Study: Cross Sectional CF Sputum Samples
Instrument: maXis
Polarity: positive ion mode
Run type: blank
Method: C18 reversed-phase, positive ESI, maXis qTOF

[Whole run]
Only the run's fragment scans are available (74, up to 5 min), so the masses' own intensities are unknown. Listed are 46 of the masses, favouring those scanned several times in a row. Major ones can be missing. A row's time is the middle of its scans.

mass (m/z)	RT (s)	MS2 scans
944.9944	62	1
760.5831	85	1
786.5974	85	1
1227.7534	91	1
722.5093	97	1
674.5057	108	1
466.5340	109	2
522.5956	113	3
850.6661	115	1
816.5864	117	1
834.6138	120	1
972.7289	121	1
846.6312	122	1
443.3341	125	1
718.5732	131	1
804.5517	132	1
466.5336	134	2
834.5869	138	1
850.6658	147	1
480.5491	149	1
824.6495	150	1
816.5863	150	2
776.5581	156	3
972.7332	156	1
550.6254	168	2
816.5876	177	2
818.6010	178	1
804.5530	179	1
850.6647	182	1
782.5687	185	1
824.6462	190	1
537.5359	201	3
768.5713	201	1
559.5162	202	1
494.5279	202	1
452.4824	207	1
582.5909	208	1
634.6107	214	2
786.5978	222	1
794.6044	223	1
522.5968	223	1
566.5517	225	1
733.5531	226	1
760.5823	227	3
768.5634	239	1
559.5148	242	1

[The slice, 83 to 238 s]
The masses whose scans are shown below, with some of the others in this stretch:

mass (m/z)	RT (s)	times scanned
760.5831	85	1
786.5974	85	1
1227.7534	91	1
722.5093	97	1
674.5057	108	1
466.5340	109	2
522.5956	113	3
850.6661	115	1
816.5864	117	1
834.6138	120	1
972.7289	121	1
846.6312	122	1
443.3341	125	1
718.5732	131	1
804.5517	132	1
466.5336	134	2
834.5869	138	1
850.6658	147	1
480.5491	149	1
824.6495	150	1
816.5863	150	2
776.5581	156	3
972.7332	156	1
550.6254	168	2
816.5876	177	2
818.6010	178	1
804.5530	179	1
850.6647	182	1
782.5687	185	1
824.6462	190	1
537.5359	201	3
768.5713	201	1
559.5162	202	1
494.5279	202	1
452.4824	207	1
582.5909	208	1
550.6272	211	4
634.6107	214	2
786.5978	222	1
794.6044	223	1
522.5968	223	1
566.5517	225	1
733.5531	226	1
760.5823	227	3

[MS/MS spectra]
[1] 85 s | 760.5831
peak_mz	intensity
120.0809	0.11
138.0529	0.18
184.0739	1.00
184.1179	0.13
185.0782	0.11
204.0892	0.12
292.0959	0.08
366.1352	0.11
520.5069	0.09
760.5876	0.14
phosphatidylcholine; PC 34:1; C42H82NO8P; [M+H]+.
Annotated peaks: 760.5876 C42H83NO8P+ (precursor) | 520.5069 C34H66NO2+ | 120.0809 C8H10N+

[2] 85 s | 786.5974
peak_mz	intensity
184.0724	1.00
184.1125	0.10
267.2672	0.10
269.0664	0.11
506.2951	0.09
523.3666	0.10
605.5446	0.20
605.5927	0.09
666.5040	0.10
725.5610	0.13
PC 36:2, C44H84NO8P, [M+H]+; phosphatidylcholine by its class-specific fragments.
Annotated peaks: 666.5040 C35H73NO8P+ | 267.2672 C18H35O+ | 184.1125 C13H14N+

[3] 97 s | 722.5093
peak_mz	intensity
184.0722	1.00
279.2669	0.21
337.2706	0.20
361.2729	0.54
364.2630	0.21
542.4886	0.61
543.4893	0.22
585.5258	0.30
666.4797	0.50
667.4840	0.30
Best ion formula, uncertain: C41H73NO7P+. Estimated probability 0.64. Likely class: Glycerophospholipids.
Annotated peaks: 585.5258 C39H69O3+ | 361.2729 C23H37O3+ | 279.2669 C19H35O+

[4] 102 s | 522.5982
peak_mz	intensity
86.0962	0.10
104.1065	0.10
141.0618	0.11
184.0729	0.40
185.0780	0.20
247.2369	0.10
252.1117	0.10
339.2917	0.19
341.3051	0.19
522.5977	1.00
By mass alone: 104.1065 C5H14NO+, 86.0962 C5H12N+. Commonly read as 104.1065 (choline), though other structures fit.

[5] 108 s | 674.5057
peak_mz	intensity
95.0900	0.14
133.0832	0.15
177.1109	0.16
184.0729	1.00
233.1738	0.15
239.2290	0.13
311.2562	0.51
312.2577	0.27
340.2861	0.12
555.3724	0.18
Unknown.

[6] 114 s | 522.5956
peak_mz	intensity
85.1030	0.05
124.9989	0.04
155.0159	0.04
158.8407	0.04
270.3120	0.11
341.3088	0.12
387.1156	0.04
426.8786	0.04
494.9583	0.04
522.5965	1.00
Best ion formula, uncertain: C36H76N+.

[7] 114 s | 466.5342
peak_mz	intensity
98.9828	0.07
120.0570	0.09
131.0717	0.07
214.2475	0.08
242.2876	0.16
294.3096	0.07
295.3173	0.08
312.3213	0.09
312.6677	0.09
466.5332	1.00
Best ion formula, uncertain: C32H68N+. This scan alone may not settle the call.

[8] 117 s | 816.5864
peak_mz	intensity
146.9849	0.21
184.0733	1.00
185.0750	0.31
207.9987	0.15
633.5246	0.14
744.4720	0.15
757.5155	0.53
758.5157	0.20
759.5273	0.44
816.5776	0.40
Best ion formula, uncertain: C46H84NNaO7P+. Another ion of the same compound would help confirm this. Estimated probability 0.72.
Annotated peaks: 759.5273 C43H77NaO7P+ loss of C3H7N | 757.5155 C43H75NaO7P+ loss of C3H9N | 207.9987 C3H8NNaO6P+

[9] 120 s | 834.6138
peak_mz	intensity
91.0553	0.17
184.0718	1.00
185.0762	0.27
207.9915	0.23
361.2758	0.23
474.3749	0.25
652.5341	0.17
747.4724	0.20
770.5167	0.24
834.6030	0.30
By mass alone: 91.0553 C7H7+. Commonly read as 91.0553 (benzyl or tropylium), though other structures fit.

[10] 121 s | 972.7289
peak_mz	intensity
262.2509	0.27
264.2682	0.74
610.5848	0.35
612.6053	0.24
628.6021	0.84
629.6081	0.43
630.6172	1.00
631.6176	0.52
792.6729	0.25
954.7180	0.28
Likely formula C54H101NO13 ([M+H]+, ion C54H102NO13+). Estimated probability 0.92.
Annotated peaks: 954.7180 C54H100NO12+ loss of H2O | 792.6729 C48H90NO7+ | 630.6172 C42H80NO2+ | 629.6081 C39H81O5+ | 628.6021 C42H78NO2+ | 612.6053 C42H78NO+ | 264.2682 C18H34N+

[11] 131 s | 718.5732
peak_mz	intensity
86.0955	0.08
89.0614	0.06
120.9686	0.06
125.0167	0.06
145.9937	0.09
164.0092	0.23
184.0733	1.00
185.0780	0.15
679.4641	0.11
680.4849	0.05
Likely formula C40H80NO7P ([M+H]+, ion C40H81NO7P+). Estimated probability 0.90. Likely class: Glycerophospholipids.
Annotated peaks: 120.9686 C2H2O4P+ | 86.0955 C5H12N+

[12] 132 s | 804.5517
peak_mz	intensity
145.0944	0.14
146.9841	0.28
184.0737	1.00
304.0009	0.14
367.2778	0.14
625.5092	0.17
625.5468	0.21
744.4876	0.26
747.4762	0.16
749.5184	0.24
Best ion formula, uncertain: C46H79NO8P+. Estimated probability 0.74.
Annotated peaks: 304.0009 C13H7NO6P+

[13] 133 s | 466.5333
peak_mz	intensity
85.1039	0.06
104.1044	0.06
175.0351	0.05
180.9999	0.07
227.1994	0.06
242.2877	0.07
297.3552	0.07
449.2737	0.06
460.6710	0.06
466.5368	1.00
Best ion formula, uncertain: C32H68N+. This scan alone may not settle the call.

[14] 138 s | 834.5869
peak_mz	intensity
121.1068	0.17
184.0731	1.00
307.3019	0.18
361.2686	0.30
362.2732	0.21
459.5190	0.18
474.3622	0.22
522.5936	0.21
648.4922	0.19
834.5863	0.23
No annotation.

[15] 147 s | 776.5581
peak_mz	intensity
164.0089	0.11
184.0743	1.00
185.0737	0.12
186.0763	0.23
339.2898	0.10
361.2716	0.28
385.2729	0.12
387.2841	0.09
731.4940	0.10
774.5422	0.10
Best ion formula, uncertain: C45H79NO7P+. Estimated probability 0.74.
Annotated peaks: 361.2716 C23H37O3+ | 339.2898 C21H39O3+

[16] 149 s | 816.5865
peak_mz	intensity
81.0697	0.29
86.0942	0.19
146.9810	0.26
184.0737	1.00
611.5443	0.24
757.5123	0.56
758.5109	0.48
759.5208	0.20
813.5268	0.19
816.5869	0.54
Precursor loses C3H9N to 757.5123. By mass alone: 81.0697 C6H9+.

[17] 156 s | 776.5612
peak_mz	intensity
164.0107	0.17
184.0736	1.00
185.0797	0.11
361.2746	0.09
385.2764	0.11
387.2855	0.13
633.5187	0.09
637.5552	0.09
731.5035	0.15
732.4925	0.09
Best ion formula, uncertain: C45H79NO7P+. Estimated probability 0.57. Likely class: Glycerophospholipids.
Annotated peaks: 732.4925 C42H71NO7P+ loss of C3H8 | 731.5035 C43H72O7P+ loss of C2H7N | 637.5552 C43H73O3+ | 361.2746 C23H37O3+ | 164.0107 C4H7NO4P+

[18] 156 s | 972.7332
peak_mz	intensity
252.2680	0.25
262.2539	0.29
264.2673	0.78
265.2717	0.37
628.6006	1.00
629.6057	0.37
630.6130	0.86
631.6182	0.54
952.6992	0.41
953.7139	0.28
Probably Hex2Cer 42:2;O2, C54H101NO13, as [M+H]+.

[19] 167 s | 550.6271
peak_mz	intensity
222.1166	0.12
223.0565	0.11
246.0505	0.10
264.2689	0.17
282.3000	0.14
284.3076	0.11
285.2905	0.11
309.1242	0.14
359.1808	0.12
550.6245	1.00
Best ion formula, uncertain: C38H80N+.

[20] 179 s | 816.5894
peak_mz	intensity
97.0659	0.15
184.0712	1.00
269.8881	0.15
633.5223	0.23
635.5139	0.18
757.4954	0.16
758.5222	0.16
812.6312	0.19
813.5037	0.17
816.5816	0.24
Best ion formula, uncertain: C46H84NNaO7P+. Another ion of the same compound would help confirm this. Estimated probability 0.55.
Annotated peaks: 816.5816 C46H84NNaO7P+ (precursor) | 758.5222 C43H76NaO7P+• | 97.0659 C6H9O+

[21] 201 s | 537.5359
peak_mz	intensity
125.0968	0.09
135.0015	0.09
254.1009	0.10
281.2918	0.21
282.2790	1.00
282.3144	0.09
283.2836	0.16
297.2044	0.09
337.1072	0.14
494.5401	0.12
Best ion formula, uncertain: C34H69N2O2+. Estimated probability 0.59.
Chance of each structure for C34H68N2O2 [M+H]+: N-[2-(hexadecanoylamino)ethyl]hexadecanamide, CCCCCCCCCCCCCCCC(=O)NCCNC(=O)CCCCCCCCCCCCCCC, p=0.26 | 2-hexyl-N-[2-(2-hexyldecanoylamino)ethyl]decanamide, CCCCCCCCC(CCCCCC)C(=O)NCCNC(=O)C(CCCCCC)CCCCCCCC, p=0.05 | not listed, p=0.69
Annotated peaks: 282.3144 C19H40N+ | 282.2790 C18H36NO+ | 125.0968 C8H13O+

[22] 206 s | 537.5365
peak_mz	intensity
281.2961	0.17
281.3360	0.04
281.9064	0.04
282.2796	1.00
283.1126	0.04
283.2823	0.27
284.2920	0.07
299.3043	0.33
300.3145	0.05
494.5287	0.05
Best ion formula, uncertain: C34H69N2O2+. This scan alone may not settle the call. Estimated probability 0.72.
Chance of each structure for C34H68N2O2 [M+H]+: N-[2-(hexadecanoylamino)ethyl]hexadecanamide, CCCCCCCCCCCCCCCC(=O)NCCNC(=O)CCCCCCCCCCCCCCC, p=0.24 | not listed, p=0.76
Annotated peaks: 494.5287 C33H68NO+ loss of HNCO | 299.3043 C18H39N2O+ | 282.2796 C18H36NO+ | 281.2961 C18H37N2+

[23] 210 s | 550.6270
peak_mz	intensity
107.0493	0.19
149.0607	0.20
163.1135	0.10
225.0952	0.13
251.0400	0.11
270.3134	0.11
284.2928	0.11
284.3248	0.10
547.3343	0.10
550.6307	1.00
Best ion formula, uncertain: C38H80N+.

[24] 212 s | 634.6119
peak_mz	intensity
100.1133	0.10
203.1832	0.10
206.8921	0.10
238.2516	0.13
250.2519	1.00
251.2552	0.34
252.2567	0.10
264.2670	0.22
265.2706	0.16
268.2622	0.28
Probably Cer 41:2;O2, C41H79NO3, as [M+H]+. Estimated probability 0.74.
Annotated peaks: 268.2622 C17H34NO+ | 264.2670 C18H34N+ | 250.2519 C17H32N+ | 238.2516 C16H32N+

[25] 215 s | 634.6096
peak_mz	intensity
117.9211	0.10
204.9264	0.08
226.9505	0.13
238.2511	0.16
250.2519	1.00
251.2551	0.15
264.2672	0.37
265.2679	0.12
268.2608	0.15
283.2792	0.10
Best ion formula, uncertain: C41H80NO3+. Estimated probability 0.74.
Annotated peaks: 264.2672 C18H34N+ | 250.2519 C17H32N+

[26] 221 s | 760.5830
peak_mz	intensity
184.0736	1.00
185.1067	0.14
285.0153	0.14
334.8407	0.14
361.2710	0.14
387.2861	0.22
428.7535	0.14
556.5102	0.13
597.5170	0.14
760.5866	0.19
Probably PC 34:1, C42H82NO8P, as [M+H]+.

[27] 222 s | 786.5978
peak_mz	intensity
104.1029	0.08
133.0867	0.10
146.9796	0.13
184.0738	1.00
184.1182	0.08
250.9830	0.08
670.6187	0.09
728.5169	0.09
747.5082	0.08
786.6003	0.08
Ion formula C44H85NO8P+; adduct and structure open. Estimated probability 0.98.

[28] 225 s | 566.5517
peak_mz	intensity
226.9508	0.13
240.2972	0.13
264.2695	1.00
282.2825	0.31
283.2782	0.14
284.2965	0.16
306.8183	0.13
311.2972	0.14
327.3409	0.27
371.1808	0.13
A weak lead: Cer 36:1;O2, C36H71NO3, [M+H]+. Much of the strong signal is not assigned to this ion.

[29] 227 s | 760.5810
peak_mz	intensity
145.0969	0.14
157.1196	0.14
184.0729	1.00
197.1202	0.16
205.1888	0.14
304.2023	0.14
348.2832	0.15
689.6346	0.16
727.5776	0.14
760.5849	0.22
[M+H]+ of PC 34:1, C42H82NO8P (rule-based lipid annotation).
Annotated peaks: 760.5849 C42H83NO8P+ (precursor) | 304.2023 C15H31NO3P+ | 197.1202 C14H15N+•

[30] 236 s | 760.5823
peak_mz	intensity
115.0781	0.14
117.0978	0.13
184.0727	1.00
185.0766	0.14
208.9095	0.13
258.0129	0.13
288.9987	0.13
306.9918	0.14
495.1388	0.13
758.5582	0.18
Likely formula C42H82NO8P ([M+H]+, ion C42H83NO8P+).

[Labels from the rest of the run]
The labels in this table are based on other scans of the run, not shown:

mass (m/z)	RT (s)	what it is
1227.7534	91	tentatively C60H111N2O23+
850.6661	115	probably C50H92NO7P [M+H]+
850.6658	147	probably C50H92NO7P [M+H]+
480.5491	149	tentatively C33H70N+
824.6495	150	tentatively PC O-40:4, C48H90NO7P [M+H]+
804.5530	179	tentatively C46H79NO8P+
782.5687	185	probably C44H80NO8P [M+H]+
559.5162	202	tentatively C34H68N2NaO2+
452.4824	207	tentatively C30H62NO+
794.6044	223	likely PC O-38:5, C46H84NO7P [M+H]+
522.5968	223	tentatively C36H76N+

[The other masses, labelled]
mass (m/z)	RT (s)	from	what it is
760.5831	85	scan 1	PC 34:1, C42H82NO8P [M+H]+
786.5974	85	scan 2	PC 36:2, C44H84NO8P [M+H]+
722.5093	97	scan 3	tentatively C41H73NO7P+
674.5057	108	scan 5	unassigned
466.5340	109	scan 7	tentatively C32H68N+
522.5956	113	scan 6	tentatively C36H76N+
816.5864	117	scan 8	tentatively C46H84NNaO7P+
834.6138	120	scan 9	unassigned
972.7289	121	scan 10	probably C54H101NO13 [M+H]+
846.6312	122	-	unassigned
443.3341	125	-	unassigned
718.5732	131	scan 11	probably C40H80NO7P [M+H]+
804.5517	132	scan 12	tentatively C46H79NO8P+
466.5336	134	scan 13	tentatively C32H68N+
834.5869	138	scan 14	unassigned
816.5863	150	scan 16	unassigned
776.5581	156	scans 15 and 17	tentatively C45H79NO7P+
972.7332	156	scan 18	likely Hex2Cer 42:2;O2, C54H101NO13 [M+H]+
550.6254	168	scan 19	tentatively C38H80N+
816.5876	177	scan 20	tentatively C46H84NNaO7P+
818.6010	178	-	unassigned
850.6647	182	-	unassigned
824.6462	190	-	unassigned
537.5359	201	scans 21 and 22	tentatively C34H69N2O2+
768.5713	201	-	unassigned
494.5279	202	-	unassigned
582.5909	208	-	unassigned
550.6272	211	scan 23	tentatively C38H80N+
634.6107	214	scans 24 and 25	likely Cer 41:2;O2, C41H79NO3 [M+H]+
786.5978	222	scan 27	C44H85NO8P+
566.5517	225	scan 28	tentatively Cer 36:1;O2, C36H71NO3 [M+H]+ (the spectrum may be mixed)
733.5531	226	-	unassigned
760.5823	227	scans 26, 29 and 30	likely PC 34:1, C42H82NO8P [M+H]+